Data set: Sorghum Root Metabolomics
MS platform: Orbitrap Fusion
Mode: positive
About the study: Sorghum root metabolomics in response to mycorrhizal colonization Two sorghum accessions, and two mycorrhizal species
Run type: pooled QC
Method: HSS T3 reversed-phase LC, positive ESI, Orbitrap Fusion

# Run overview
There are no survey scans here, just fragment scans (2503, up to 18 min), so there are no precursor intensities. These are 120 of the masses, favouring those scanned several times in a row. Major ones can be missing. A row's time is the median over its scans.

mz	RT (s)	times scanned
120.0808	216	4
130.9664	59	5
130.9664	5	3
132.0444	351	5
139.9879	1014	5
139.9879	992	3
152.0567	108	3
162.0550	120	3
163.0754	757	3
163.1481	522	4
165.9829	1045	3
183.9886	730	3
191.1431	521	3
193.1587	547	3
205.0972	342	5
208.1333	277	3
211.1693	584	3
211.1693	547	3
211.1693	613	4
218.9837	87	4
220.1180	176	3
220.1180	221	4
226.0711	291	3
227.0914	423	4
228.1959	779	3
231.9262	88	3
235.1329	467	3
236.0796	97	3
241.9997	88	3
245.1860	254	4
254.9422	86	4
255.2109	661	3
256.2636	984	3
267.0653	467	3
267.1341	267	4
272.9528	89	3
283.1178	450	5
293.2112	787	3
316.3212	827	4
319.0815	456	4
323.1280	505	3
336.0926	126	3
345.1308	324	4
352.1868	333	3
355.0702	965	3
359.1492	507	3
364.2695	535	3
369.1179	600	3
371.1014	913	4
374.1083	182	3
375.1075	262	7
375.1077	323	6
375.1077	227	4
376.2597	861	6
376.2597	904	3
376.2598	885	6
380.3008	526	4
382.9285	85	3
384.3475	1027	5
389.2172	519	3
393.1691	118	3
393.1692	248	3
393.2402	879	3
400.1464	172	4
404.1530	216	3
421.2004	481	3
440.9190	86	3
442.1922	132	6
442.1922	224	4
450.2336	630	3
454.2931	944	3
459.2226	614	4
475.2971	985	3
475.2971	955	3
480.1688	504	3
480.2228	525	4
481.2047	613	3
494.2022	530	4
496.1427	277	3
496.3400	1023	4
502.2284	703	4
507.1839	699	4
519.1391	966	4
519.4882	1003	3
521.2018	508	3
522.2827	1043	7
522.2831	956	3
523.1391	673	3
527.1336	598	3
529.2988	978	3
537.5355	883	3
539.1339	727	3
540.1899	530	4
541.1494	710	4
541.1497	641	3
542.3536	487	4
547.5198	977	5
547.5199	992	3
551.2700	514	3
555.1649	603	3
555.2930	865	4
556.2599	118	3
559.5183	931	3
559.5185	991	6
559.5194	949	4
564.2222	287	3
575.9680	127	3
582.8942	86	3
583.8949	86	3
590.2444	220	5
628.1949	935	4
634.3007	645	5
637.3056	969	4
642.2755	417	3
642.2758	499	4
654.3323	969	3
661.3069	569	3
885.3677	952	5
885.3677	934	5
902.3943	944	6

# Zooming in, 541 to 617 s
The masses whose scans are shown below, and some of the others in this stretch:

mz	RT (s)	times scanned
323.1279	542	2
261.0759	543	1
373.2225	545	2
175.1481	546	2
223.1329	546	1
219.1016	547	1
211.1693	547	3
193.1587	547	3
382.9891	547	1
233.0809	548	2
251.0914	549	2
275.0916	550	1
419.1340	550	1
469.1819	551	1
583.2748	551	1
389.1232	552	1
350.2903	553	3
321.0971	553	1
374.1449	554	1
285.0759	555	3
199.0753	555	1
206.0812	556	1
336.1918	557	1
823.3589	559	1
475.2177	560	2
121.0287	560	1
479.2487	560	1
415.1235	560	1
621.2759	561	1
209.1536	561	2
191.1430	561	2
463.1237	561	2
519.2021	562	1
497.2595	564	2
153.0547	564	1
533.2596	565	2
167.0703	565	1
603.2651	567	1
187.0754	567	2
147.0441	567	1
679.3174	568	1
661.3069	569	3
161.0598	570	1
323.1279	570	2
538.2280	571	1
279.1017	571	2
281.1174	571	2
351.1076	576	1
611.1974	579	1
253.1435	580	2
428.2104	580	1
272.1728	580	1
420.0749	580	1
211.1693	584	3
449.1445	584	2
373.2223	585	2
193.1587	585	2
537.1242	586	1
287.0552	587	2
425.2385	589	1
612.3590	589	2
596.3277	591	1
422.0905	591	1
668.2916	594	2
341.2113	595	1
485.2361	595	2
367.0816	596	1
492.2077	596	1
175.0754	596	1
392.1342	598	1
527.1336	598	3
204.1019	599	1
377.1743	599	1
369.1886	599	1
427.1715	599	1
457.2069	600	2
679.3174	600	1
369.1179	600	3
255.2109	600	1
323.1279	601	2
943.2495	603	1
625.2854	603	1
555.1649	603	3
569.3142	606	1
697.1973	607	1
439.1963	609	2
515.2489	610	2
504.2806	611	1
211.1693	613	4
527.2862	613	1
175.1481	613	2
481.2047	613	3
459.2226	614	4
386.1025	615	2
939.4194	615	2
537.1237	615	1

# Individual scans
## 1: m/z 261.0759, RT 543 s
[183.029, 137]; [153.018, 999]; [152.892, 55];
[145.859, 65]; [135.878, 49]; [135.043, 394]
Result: Likely formula C14H12O5 ([M+H]+, ion C14H13O5+). Estimated probability 0.99. Class: Benzene and substituted derivatives.
Assigned peaks:
- 135.043 C8H7O2+ (C6H6O3 lost)
- 153.018 C7H5O4+ (C7H8O lost)
- 183.029 C8H7O5+ (C6H6 lost)
Ranked candidates for C14H12O5 [M+H]+:
- 0.13 (4-methoxyphenyl)-(2,3,4-trihydroxyphenyl)methanone, COc1ccc(C(=O)c2ccc(O)c(O)c2O)cc1
- 0.07 (4-methoxyphenyl)-(2,4,6-trihydroxyphenyl)methanone, COc1ccc(C(=O)c2c(O)cc(O)cc2O)cc1
- 0.05 (3-methoxyphenyl)-(2,4,6-trihydroxyphenyl)methanone, COc1cccc(C(=O)c2c(O)cc(O)cc2O)c1
- 0.75 none of these

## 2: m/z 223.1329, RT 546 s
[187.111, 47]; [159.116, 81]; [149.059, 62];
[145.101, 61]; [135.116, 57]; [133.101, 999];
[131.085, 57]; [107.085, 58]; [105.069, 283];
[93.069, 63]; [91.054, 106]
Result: The ion is C13H19O3+. Estimated probability 1.00.
Assigned peaks:
- 91.054 C7H7+ (C6H12O3 lost)
- 93.069 C7H9+ (C6H10O3 lost)
- 105.069 C8H9+ (C5H10O3 lost)
- 107.085 C8H11+ (C5H8O3 lost)
- 131.085 C10H11+ (C3H8O3 lost)
- 133.101 C10H13+ (C3H6O3 lost)
- 135.116 C10H15+ (C3H4O3 lost)
- 145.101 C11H13+ (C2H6O3 lost)
- 149.059 C9H9O2+ (C4H10O lost)
- 159.116 C12H15+ (CH2O2 + H2O lost)
- 187.111 C13H15O+ (2 H2O lost)

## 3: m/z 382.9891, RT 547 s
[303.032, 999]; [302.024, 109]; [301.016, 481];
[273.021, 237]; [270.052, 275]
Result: Likely formula C15H10O8S2 ([M+H]+, ion C15H11O8S2+). Estimated probability 0.91.
Assigned peaks:
- 270.052 C15H10O5+•
- 273.021 C14H9O4S+ (CH2O4S lost)
- 301.016 C15H9O5S+ (H2O3S lost)
- 302.024 C15H10O5S+•
- 303.032 C15H11O5S+ (SO3 lost)

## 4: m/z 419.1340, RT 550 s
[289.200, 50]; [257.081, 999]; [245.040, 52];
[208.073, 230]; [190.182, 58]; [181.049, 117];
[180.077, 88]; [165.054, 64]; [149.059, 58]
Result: Likely formula C21H22O9 ([M+H]+, ion C21H23O9+). Estimated probability 0.83.
Assigned peaks:
- 149.059 C9H9O2+
- 165.054 C9H9O3+
- 181.049 C9H9O4+
- 208.073 C11H12O4+•
- 257.081 C15H13O4+ (C6H10O5 lost)

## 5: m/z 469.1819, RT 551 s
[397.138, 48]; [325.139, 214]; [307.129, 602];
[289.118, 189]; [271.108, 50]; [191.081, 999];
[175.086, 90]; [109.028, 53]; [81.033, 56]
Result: Best ion formula, uncertain: C21H29N2O10+.

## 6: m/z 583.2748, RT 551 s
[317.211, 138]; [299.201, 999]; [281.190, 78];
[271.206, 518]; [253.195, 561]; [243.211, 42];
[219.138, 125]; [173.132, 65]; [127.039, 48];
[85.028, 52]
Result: The ion is C29H43O12+.

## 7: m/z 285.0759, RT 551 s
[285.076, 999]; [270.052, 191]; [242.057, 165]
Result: Tentatively Acacetin, COc1ccc(-c2cc(=O)c3c(O)cc(O)cc3o2)cc1 or a related isomer (C16H12O5, [M+H]+). Estimated probability 0.54.
Assigned peaks:
- 242.057 C14H10O4+•
- 270.052 C15H10O5+•
- 285.076 C16H13O5+ (precursor)
Ranked candidates for C16H12O5 [M+H]+:
- 0.21 Acacetin, COc1ccc(-c2cc(=O)c3c(O)cc(O)cc3o2)cc1
- 0.08 Genkwanin, COc1cc(O)c2c(=O)cc(-c3ccc(O)cc3)oc2c1
- 0.71 none of these

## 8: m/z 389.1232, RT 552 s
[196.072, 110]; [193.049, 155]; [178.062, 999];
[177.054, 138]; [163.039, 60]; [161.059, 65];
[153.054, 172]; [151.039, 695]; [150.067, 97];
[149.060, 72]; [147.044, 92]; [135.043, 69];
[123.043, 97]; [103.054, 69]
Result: Likely formula C20H20O8 ([M+H]+, ion C20H21O8+). Estimated probability 0.85.
Assigned peaks:
- 103.054 C8H7+
- 123.043 C7H7O2+
- 135.043 C8H7O2+
- 147.044 C9H7O2+
- 149.060 C9H9O2+
- 151.039 C8H7O3+
- 153.054 C8H9O3+
- 161.059 C10H9O2+
- 163.039 C9H7O3+
- 177.054 C10H9O3+
- 178.062 C10H10O3+•
- 193.049 C10H9O4+ (C10H12O4 lost)
- 196.072 C10H12O4+•
Ranked candidates for C20H20O8 [M+H]+:
- 0.22 COc1cc(C2Oc3cc(C=CC=O)cc(OC)c3OC2CO)cc(O)c1O
- 0.78 none of these

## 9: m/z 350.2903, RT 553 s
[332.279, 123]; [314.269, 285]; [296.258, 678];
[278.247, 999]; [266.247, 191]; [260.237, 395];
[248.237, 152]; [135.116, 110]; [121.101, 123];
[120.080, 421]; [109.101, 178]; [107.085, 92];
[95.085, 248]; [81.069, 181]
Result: Likely formula C18H39NO5 ([M+H]+, ion C18H40NO5+). Estimated probability 0.85.
Assigned peaks:
- 81.069 C6H9+
- 95.085 C7H11+
- 107.085 C8H11+
- 109.101 C8H13+
- 120.080 C8H10N+
- 121.101 C9H13+
- 135.116 C10H15+
- 248.237 C17H30N+
- 260.237 C18H30N+
- 266.247 C17H32NO+
- 278.247 C18H32NO+
- 296.258 C18H34NO2+ (3 H2O lost)
- 314.269 C18H36NO3+ (2 H2O lost)
- 332.279 C18H38NO4+ (H2O lost)

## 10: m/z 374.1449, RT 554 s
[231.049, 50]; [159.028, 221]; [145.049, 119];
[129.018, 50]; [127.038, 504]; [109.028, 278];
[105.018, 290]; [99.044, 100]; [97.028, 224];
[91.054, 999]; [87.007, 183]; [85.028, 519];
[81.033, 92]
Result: Tentatively O=C(O)CC(=O)OCC1OC(OCc2ccccc2)C(O)C(O)C1O or a related isomer (C16H20O9, [M+NH4]+). Estimated probability 0.56.
Assigned peaks:
- 81.033 C5H5O+
- 85.028 C4H5O2+
- 87.007 C3H3O3+
- 91.054 C7H7+
- 97.028 C5H5O2+
- 99.044 C5H7O2+
- 105.018 C3H5O4+
- 109.028 C6H5O2+
- 127.038 C6H7O3+
- 129.018 C5H5O4+
- 145.049 C6H9O4+
- 159.028 C6H7O5+
- 231.049 C9H11O7+ (C7H13NO2 lost)

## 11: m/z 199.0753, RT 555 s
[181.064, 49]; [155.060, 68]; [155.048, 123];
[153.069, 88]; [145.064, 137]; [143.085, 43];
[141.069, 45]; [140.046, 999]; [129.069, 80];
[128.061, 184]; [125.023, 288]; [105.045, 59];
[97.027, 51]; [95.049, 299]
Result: Best ion formula, uncertain: C13H11O2+. The call may need more than this one scan. Much of the strong signal is not assigned to this ion.

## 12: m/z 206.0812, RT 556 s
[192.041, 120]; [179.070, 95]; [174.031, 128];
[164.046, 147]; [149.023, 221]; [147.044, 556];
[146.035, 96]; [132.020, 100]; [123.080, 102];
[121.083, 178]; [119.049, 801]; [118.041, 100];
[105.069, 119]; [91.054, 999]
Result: The ion is C11H12NO3+. Estimated probability 0.98.
Assigned peaks:
- 91.054 C7H7+ (C4H5NO3 lost)
- 105.069 C8H9+ (C3H3NO3 lost)
- 118.041 C8H6O+•
- 119.049 C8H7O+ (C3H5NO2 lost)
- 123.080 C8H11O+ (C3HNO2 lost)
- 147.044 C9H7O2+ (C2H5NO lost)
- 149.023 C8H5O3+ (C3H7N lost)
- 164.046 C9H8O3+•
- 174.031 C10H6O3+•
- 179.070 C10H11O3+ (HCN lost)

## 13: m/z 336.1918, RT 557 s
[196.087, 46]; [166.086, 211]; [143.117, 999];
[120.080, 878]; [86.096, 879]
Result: Tentatively Gly-Leu-Phe, CC(C)CC(NC(=O)CN)C(=O)NC(Cc1ccccc1)C(=O)O or a related isomer (C17H25N3O4, [M+H]+). Estimated probability 0.52.
Assigned peaks:
- 86.096 C5H12N+
- 120.080 C8H10N+
- 143.117 C7H15N2O+ (C10H11NO3 lost)
- 166.086 C9H12NO2+ (C8H14N2O2 lost)
Ranked candidates for C17H25N3O4 [M+H]+:
- 0.23 Gly-Leu-Phe, CC(C)CC(NC(=O)CN)C(=O)NC(Cc1ccccc1)C(=O)O
- 0.03 Gly-Ile-Phe, CCC(C)C(NC(=O)CN)C(=O)NC(Cc1ccccc1)C(=O)O
- 0.74 none of these

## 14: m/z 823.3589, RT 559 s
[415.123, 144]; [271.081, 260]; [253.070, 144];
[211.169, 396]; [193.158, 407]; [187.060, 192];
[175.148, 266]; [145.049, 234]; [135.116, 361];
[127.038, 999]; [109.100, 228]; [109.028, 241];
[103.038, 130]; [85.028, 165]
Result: Small ions: 145.049 C6H9O4+, 135.116 C10H15+, 127.038 C6H7O3+, 109.100 C8H13+, 109.028 C6H5O2+, 103.038 C4H7O3+, 85.028 C4H5O2+.

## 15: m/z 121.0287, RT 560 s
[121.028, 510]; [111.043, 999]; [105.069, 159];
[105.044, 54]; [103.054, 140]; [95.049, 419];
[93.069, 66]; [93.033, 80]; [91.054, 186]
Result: The ion is C7H5O2+. Much of the strong signal is not assigned to this ion.

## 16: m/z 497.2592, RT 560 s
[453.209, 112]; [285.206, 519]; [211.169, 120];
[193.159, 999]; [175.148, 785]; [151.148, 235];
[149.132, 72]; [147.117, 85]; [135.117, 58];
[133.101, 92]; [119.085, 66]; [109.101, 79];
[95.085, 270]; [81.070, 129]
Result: Likely formula C22H40O12 ([M+H]+, ion C22H41O12+). Estimated probability 0.89.
Assigned peaks:
- 81.070 C6H9+
- 95.085 C7H11+
- 109.101 C8H13+
- 119.085 C9H11+
- 133.101 C10H13+
- 135.117 C10H15+
- 147.117 C11H15+
- 149.132 C11H17+
- 151.148 C11H19+
- 175.148 C13H19+
- 193.159 C13H21O+
- 211.169 C13H23O2+

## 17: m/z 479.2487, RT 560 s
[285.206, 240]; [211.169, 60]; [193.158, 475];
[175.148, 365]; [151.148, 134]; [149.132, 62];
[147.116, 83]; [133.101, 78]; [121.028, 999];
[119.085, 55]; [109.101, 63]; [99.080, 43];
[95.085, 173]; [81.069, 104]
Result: Elutes with scan 16, and together they fit one molecule, C22H40O12, as [M+H]+ there and [M+H-H2O]+ here. That would make the ion C22H39O11+.
Assigned peaks:
- 81.069 C6H9+
- 95.085 C7H11+
- 99.080 C6H11O+
- 109.101 C8H13+
- 119.085 C9H11+
- 121.028 C7H5O2+
- 133.101 C10H13+
- 147.116 C11H15+
- 149.132 C11H17+
- 151.148 C11H19+
- 175.148 C13H19+
- 193.158 C13H21O+

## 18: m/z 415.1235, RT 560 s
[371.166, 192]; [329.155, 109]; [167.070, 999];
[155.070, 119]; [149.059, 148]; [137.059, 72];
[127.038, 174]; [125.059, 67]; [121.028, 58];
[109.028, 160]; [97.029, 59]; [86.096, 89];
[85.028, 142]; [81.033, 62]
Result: Likely formula C18H22O11 ([M+H]+, ion C18H23O11+). Estimated probability 0.74.
Assigned peaks:
- 81.033 C5H5O+
- 85.028 C4H5O2+
- 97.029 C5H5O2+
- 109.028 C6H5O2+
- 121.028 C7H5O2+
- 125.059 C7H9O2+
- 127.038 C6H7O3+
- 137.059 C8H9O2+
- 149.059 C9H9O2+
- 155.070 C8H11O3+
- 167.070 C9H11O3+

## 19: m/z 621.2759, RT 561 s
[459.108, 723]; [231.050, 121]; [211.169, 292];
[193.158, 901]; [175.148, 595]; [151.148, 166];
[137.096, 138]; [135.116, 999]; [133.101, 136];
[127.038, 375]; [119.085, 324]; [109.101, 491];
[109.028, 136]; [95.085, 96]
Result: Likely formula C28H44O15 ([M+H]+, ion C28H45O15+). Estimated probability 0.83.
Assigned peaks:
- 95.085 C7H11+
- 109.028 C6H5O2+
- 109.101 C8H13+
- 119.085 C9H11+
- 127.038 C6H7O3+
- 133.101 C10H13+
- 135.116 C10H15+
- 137.096 C9H13O+
- 151.148 C11H19+
- 175.148 C13H19+
- 193.158 C13H21O+
- 211.169 C13H23O2+
- 231.050 C9H11O7+

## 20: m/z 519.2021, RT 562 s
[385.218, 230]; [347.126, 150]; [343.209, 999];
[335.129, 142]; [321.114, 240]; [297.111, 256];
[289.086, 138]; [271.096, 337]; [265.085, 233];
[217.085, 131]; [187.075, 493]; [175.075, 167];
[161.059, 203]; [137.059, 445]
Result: Best ion formula, uncertain: C30H31O8+. Estimated probability 0.51.
Assigned peaks:
- 137.059 C8H9O2+
- 161.059 C10H9O2+
- 175.075 C11H11O2+
- 187.075 C12H11O2+
- 217.085 C13H13O3+
- 265.085 C17H13O3+
- 271.096 C16H15O4+
- 297.111 C18H17O4+
- 347.126 C22H19O4+ (C8H12O4 lost)

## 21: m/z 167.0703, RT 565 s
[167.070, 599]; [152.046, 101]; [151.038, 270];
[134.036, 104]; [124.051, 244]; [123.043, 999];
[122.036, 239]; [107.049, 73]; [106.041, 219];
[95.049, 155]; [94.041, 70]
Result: The ion is C9H11O3+. Estimated probability 1.00.
Assigned peaks:
- 95.049 C6H7O+ (C3H4O2 lost)
- 106.041 C7H6O+•
- 107.049 C7H7O+ (C2H4O2 lost)
- 122.036 C7H6O2+•
- 123.043 C7H7O2+ (C2H4O lost)
- 124.051 C7H8O2+•
- 134.036 C8H6O2+•
- 151.038 C8H7O3+ (CH4 lost)
- 152.046 C8H8O3+•
- 167.070 C9H11O3+ (precursor)

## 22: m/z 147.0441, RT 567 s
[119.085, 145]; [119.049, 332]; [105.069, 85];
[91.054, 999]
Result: The ion is C9H7O2+. May be an in-source fragment. Estimated probability 1.00.
Assigned peaks:
- 91.054 C7H7+ (C2O2 lost)
- 119.049 C8H7O+ (CO lost)

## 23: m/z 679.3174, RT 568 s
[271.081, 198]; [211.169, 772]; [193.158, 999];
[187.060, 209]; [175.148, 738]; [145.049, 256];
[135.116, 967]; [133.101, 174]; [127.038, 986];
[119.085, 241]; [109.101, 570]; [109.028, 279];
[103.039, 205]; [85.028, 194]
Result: Likely formula C31H50O16 ([M+H]+, ion C31H51O16+). Estimated probability 0.89.
Assigned peaks:
- 85.028 C4H5O2+
- 103.039 C4H7O3+
- 109.028 C6H5O2+
- 109.101 C8H13+
- 119.085 C9H11+
- 127.038 C6H7O3+
- 133.101 C10H13+
- 135.116 C10H15+
- 145.049 C6H9O4+
- 175.148 C13H19+
- 187.060 C8H11O5+
- 193.158 C13H21O+
- 211.169 C13H23O2+

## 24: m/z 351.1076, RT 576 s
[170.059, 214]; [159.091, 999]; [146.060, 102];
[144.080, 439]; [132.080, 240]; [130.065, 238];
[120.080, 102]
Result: Small ions: 159.091 C10H11N2+, 144.080 C10H10N+, 132.080 C9H10N+, 130.065 C9H8N+, 120.080 C8H10N+.

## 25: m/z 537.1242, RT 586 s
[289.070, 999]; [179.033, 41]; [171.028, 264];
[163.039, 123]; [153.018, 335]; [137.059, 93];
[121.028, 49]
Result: Likely formula C24H24O14 ([M+H]+, ion C24H25O14+). Estimated probability 0.97.
Assigned peaks:
- 121.028 C7H5O2+
- 137.059 C8H9O2+
- 153.018 C7H5O4+
- 163.039 C9H7O3+
- 171.028 C7H7O5+
- 179.033 C9H7O4+
- 289.070 C15H13O6+
Ranked candidates for C24H24O14 [M+H]+:
- 0.45 O=C(O)CC(=O)OCC1OC(Oc2cc(O)c3c(c2)OC(c2ccc(O)c(O)c2)CC3=O)C(O)C(O)C1O
- 0.05 O=C(O)CC(=O)OCC1OC(Oc2ccc3c(c2O)OC(c2ccc(O)c(O)c2)CC3=O)C(O)C(O)C1O (in silico)
- 0.03 O=C(O)CC(=O)OCC1OC(Oc2ccc(C3CC(=O)c4c(O)cc(O)cc4O3)cc2O)C(O)C(O)C1O (in silico)
- 0.47 none of these

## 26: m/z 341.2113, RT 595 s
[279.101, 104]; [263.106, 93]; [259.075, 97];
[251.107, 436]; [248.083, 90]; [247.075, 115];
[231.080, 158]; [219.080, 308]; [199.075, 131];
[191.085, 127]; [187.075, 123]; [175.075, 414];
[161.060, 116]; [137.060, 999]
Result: The ion is C22H29O3+. Estimated probability 0.95.
Assigned peaks:
- 137.060 C8H9O2+
- 161.060 C10H9O2+ (C12H20O lost)
- 175.075 C11H11O2+ (C11H18O lost)
- 187.075 C12H11O2+ (C10H18O lost)
- 199.075 C13H11O2+ (C9H18O lost)

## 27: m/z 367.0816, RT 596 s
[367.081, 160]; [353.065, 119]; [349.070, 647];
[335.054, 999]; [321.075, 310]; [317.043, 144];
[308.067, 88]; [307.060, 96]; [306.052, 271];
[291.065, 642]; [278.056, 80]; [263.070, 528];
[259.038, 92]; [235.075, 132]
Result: Likely formula C20H14O7 ([M+H]+, ion C20H15O7+). Estimated probability 0.90.
Assigned peaks:
- 235.075 C16H11O2+ (C4H4O5 lost)
- 263.070 C17H11O3+ (C3H4O4 lost)
- 291.065 C18H11O4+ (C2H4O3 lost)
- 306.052 C18H10O5+•
- 307.060 C18H11O5+ (C2H4O2 lost)
- 321.075 C19H13O5+ (CH2O2 lost)
- 335.054 C19H11O6+ (CH4O lost)
- 349.070 C20H13O6+ (H2O lost)
- 353.065 C19H13O7+ (CH2 lost)
- 367.081 C20H15O7+ (precursor)

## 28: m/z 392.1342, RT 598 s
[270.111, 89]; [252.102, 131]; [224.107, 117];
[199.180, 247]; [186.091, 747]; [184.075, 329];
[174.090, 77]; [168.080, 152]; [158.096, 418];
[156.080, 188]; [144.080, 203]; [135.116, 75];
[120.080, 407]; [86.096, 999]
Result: Best formula C19H21NO8 as [M+H]+; not identified further.
Assigned peaks:
- 86.096 C5H12N+
- 120.080 C8H10N+
- 135.116 C10H15+
- 144.080 C10H10N+
- 156.080 C11H10N+
- 158.096 C11H12N+
- 168.080 C12H10N+
- 174.090 C11H12NO+
- 184.075 C12H10NO+
- 186.091 C12H12NO+
- 224.107 C15H14NO+ (C4H8O7 lost)
- 252.102 C16H14NO2+ (C3H8O6 lost)
- 270.111 C16H16NO3+ (C3H6O5 lost)

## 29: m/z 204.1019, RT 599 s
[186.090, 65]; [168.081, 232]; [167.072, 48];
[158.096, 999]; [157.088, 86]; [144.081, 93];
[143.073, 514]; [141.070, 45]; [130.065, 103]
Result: The ion is C12H14NO2+. Estimated probability 1.00.
Assigned peaks:
- 130.065 C9H8N+ (C3H6O2 lost)
- 141.070 C11H9+ (CH5NO2 lost)
- 143.073 C10H9N+•
- 144.081 C10H10N+ (C2H4O2 lost)
- 158.096 C11H12N+ (CH2O2 lost)
- 168.081 C12H10N+ (2 H2O lost)
- 186.090 C12H12NO+ (H2O lost)

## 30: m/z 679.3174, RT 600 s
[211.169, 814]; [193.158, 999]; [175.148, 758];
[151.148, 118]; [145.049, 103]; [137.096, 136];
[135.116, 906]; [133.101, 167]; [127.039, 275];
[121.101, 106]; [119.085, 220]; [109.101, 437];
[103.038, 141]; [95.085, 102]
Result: Likely formula C31H50O16 ([M+H]+, ion C31H51O16+). Estimated probability 0.88.
Assigned peaks:
- 95.085 C7H11+
- 103.038 C4H7O3+
- 109.101 C8H13+
- 119.085 C9H11+
- 121.101 C9H13+
- 127.039 C6H7O3+
- 133.101 C10H13+
- 135.116 C10H15+
- 137.096 C9H13O+
- 145.049 C6H9O4+
- 151.148 C11H19+
- 175.148 C13H19+
- 193.158 C13H21O+
- 211.169 C13H23O2+

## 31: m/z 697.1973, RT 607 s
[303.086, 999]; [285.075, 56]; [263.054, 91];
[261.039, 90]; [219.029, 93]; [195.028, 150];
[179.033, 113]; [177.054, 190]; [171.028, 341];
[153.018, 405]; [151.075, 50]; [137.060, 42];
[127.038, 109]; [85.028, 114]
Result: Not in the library, but it fragments like Hesperidin (COc1ccc(C2CC(=O)c3c(O)cc(OC4OC(COC5OC(C)C(O)C(O)C5O)C(O)C(O)C4O)cc3O2)cc1O) offset by +86.0004 = +C3H2O3. Ion C31H37O18+, neutral C31H36O18. Treat the relationship as a lead only.
Assigned peaks:
- 85.028 C4H5O2+
- 137.060 C8H9O2+
- 151.075 C9H11O2+
- 153.018 C7H5O4+
- 171.028 C7H7O5+
- 177.054 C10H9O3+
- 179.033 C9H7O4+
- 195.028 C9H7O5+
- 219.029 C11H7O5+
- 261.039 C13H9O6+
- 263.054 C13H11O6+
- 285.075 C16H13O5+
- 303.086 C16H15O6+

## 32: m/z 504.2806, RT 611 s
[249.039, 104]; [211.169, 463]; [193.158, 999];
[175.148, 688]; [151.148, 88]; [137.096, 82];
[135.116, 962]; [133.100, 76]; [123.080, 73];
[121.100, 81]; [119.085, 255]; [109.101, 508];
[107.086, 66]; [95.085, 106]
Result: Likely formula C24H38O10 ([M+NH4]+, ion C24H42NO10+). Estimated probability 0.96. Class: Fatty Acyls.
Assigned peaks:
- 95.085 C7H11+
- 107.086 C8H11+
- 109.101 C8H13+
- 119.085 C9H11+
- 121.100 C9H13+
- 123.080 C8H11O+
- 133.100 C10H13+
- 135.116 C10H15+
- 137.096 C9H13O+
- 151.148 C11H19+
- 175.148 C13H19+
- 193.158 C13H21O+
- 211.169 C13H23O2+
- 249.039 C12H9O6+

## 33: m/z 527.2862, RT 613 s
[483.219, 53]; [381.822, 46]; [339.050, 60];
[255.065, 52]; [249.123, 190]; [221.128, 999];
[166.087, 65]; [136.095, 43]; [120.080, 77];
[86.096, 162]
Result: Likely formula C28H38N4O6 ([M+H]+, ion C28H39N4O6+). Estimated probability 0.98. Class: Polypeptides.
Assigned peaks:
- 86.096 C5H12N+
- 120.080 C8H10N+
- 166.087 C9H12NO2+
- 221.128 C12H17N2O2+
- 249.123 C13H17N2O3+
- 255.065 C15H11O4+
Ranked candidates for C28H38N4O6 [M+H]+:
- 0.09 CC(C)CC(NC(=O)C(Cc1ccccc1)NC(=O)C(N)C(C)O)C(=O)NC(Cc1ccccc1)C(=O)O (in silico)
- 0.08 CCC(C)C(NC(=O)C(Cc1ccccc1)NC(=O)C(N)C(C)O)C(=O)NC(Cc1ccccc1)C(=O)O (in silico)
- 0.83 none of these

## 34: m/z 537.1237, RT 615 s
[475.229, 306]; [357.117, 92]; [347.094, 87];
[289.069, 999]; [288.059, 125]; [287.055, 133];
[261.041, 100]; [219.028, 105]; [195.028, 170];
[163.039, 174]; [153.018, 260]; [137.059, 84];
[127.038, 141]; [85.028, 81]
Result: Likely formula C24H24O14 ([M+H]+, ion C24H25O14+). Estimated probability 0.99.
Assigned peaks:
- 85.028 C4H5O2+
- 127.038 C6H7O3+
- 137.059 C8H9O2+
- 153.018 C7H5O4+
- 163.039 C9H7O3+
- 195.028 C9H7O5+
- 219.028 C11H7O5+
- 289.069 C15H13O6+
- 357.117 C16H21O9+ (C8H4O5 lost)
Ranked candidates for C24H24O14 [M+H]+:
- 0.48 O=C(O)CC(=O)OCC1OC(Oc2cc(O)c3c(c2)OC(c2ccc(O)c(O)c2)CC3=O)C(O)C(O)C1O
- 0.52 none of these

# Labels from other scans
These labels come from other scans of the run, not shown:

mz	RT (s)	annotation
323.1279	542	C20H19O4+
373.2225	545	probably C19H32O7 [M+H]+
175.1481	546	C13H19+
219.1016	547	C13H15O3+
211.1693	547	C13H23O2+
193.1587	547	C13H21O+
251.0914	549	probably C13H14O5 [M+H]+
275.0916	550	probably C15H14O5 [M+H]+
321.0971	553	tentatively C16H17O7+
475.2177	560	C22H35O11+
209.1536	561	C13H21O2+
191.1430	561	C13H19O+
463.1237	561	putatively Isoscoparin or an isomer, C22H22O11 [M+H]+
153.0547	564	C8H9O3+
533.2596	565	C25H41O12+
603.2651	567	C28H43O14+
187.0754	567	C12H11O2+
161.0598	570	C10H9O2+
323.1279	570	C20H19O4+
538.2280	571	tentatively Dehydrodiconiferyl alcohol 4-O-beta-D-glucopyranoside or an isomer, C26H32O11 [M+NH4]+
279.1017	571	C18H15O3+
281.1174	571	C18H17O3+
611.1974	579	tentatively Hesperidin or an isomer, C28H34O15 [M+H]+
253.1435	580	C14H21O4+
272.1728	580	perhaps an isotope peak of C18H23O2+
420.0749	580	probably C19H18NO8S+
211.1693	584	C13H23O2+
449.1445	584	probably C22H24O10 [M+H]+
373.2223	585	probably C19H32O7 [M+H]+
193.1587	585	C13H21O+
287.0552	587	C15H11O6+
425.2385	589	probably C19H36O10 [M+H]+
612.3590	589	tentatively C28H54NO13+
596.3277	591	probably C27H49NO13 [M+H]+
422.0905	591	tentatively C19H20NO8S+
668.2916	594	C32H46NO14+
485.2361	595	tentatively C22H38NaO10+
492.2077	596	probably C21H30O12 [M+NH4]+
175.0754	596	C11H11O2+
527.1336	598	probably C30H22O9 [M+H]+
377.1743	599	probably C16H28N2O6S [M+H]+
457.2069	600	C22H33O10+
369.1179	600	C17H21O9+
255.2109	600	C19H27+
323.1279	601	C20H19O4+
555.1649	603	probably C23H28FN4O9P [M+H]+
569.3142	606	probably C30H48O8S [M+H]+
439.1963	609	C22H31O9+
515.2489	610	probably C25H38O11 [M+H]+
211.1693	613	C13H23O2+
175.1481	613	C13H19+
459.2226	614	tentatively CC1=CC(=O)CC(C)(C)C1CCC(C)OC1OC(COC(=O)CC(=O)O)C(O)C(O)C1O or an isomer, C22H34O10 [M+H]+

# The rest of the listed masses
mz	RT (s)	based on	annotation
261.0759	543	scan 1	probably C14H12O5 [M+H]+
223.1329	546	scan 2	C13H19O3+
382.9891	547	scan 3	probably C15H10O8S2 [M+H]+
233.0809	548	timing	probably [M+H-H2O]+ of the molecule that gives 251.0914 (C13H14O5)
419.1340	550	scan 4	probably C21H22O9 [M+H]+
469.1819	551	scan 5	tentatively C21H29N2O10+
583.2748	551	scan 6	probably C29H43O12+
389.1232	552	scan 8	probably C20H20O8 [M+H]+
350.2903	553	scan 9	probably C18H39NO5 [M+H]+
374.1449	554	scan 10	tentatively O=C(O)CC(=O)OCC1OC(OCc2ccccc2)C(O)C(O)C1O or an isomer, C16H20O9 [M+NH4]+
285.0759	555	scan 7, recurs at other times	tentatively Acacetin or an isomer, C16H12O5 [M+H]+ (perhaps background, or a peak's tail)
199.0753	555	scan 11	tentatively C13H11O2+ (the spectrum may be mixed)
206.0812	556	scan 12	C11H12NO3+
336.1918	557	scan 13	tentatively Gly-Leu-Phe or an isomer, C17H25N3O4 [M+H]+
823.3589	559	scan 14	no label
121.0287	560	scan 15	probably C7H5O2+ (the spectrum may be mixed)
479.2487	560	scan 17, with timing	probably [M+H-H2O]+ of the molecule that gives 497.2595 (C22H40O12)
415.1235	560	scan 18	probably C18H22O11 [M+H]+
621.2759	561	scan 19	probably C28H44O15 [M+H]+
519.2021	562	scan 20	tentatively C30H31O8+
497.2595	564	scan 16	probably C22H40O12 [M+H]+
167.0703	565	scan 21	C9H11O3+
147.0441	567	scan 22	C9H7O2+
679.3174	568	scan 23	probably C31H50O16 [M+H]+
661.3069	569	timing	probably [M+H-H2O]+ of the molecule that gives 679.3174 (C31H50O16)
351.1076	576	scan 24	no label
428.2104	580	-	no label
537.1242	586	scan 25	probably C24H24O14 [M+H]+
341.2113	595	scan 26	C22H29O3+
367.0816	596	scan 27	probably C20H14O7 [M+H]+
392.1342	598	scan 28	probably C19H21NO8 [M+H]+
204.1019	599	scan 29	C12H14NO2+
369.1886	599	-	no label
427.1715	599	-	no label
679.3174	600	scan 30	probably C31H50O16 [M+H]+
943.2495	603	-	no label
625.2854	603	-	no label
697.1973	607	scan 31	C31H37O18+
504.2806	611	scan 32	probably C24H38O10 [M+NH4]+
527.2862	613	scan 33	probably C28H38N4O6 [M+H]+
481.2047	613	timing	probably [M+Na]+ of the molecule that gives 459.2226 (C22H34O10)
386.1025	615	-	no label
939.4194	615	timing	probably [2M+Na]+ of the molecule that gives 459.2226 (C22H34O10)
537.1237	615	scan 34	probably C24H24O14 [M+H]+

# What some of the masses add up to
- At 549 s, 2 masses probably come from one molecule, C13H14O5: 251.0914 [M+H]+ and 233.0809 [M+H-H2O]+.
- At 564 s, 2 masses probably come from one molecule, C22H40O12: 497.2595 [M+H]+ and 479.2487 [M+H-H2O]+.
- At 568 s, 2 masses probably come from one molecule, C31H50O16: 679.3174 [M+H]+ and 661.3069 [M+H-H2O]+.
- At 614 s, 3 masses probably come from one molecule, tentatively CC1=CC(=O)CC(C)(C)C1CCC(C)OC1OC(COC(=O)CC(=O)O)C(O)C(O)C1O or an isomer (C22H34O10): 459.2226 [M+H]+, 481.2047 [M+Na]+ and 939.4194 [2M+Na]+.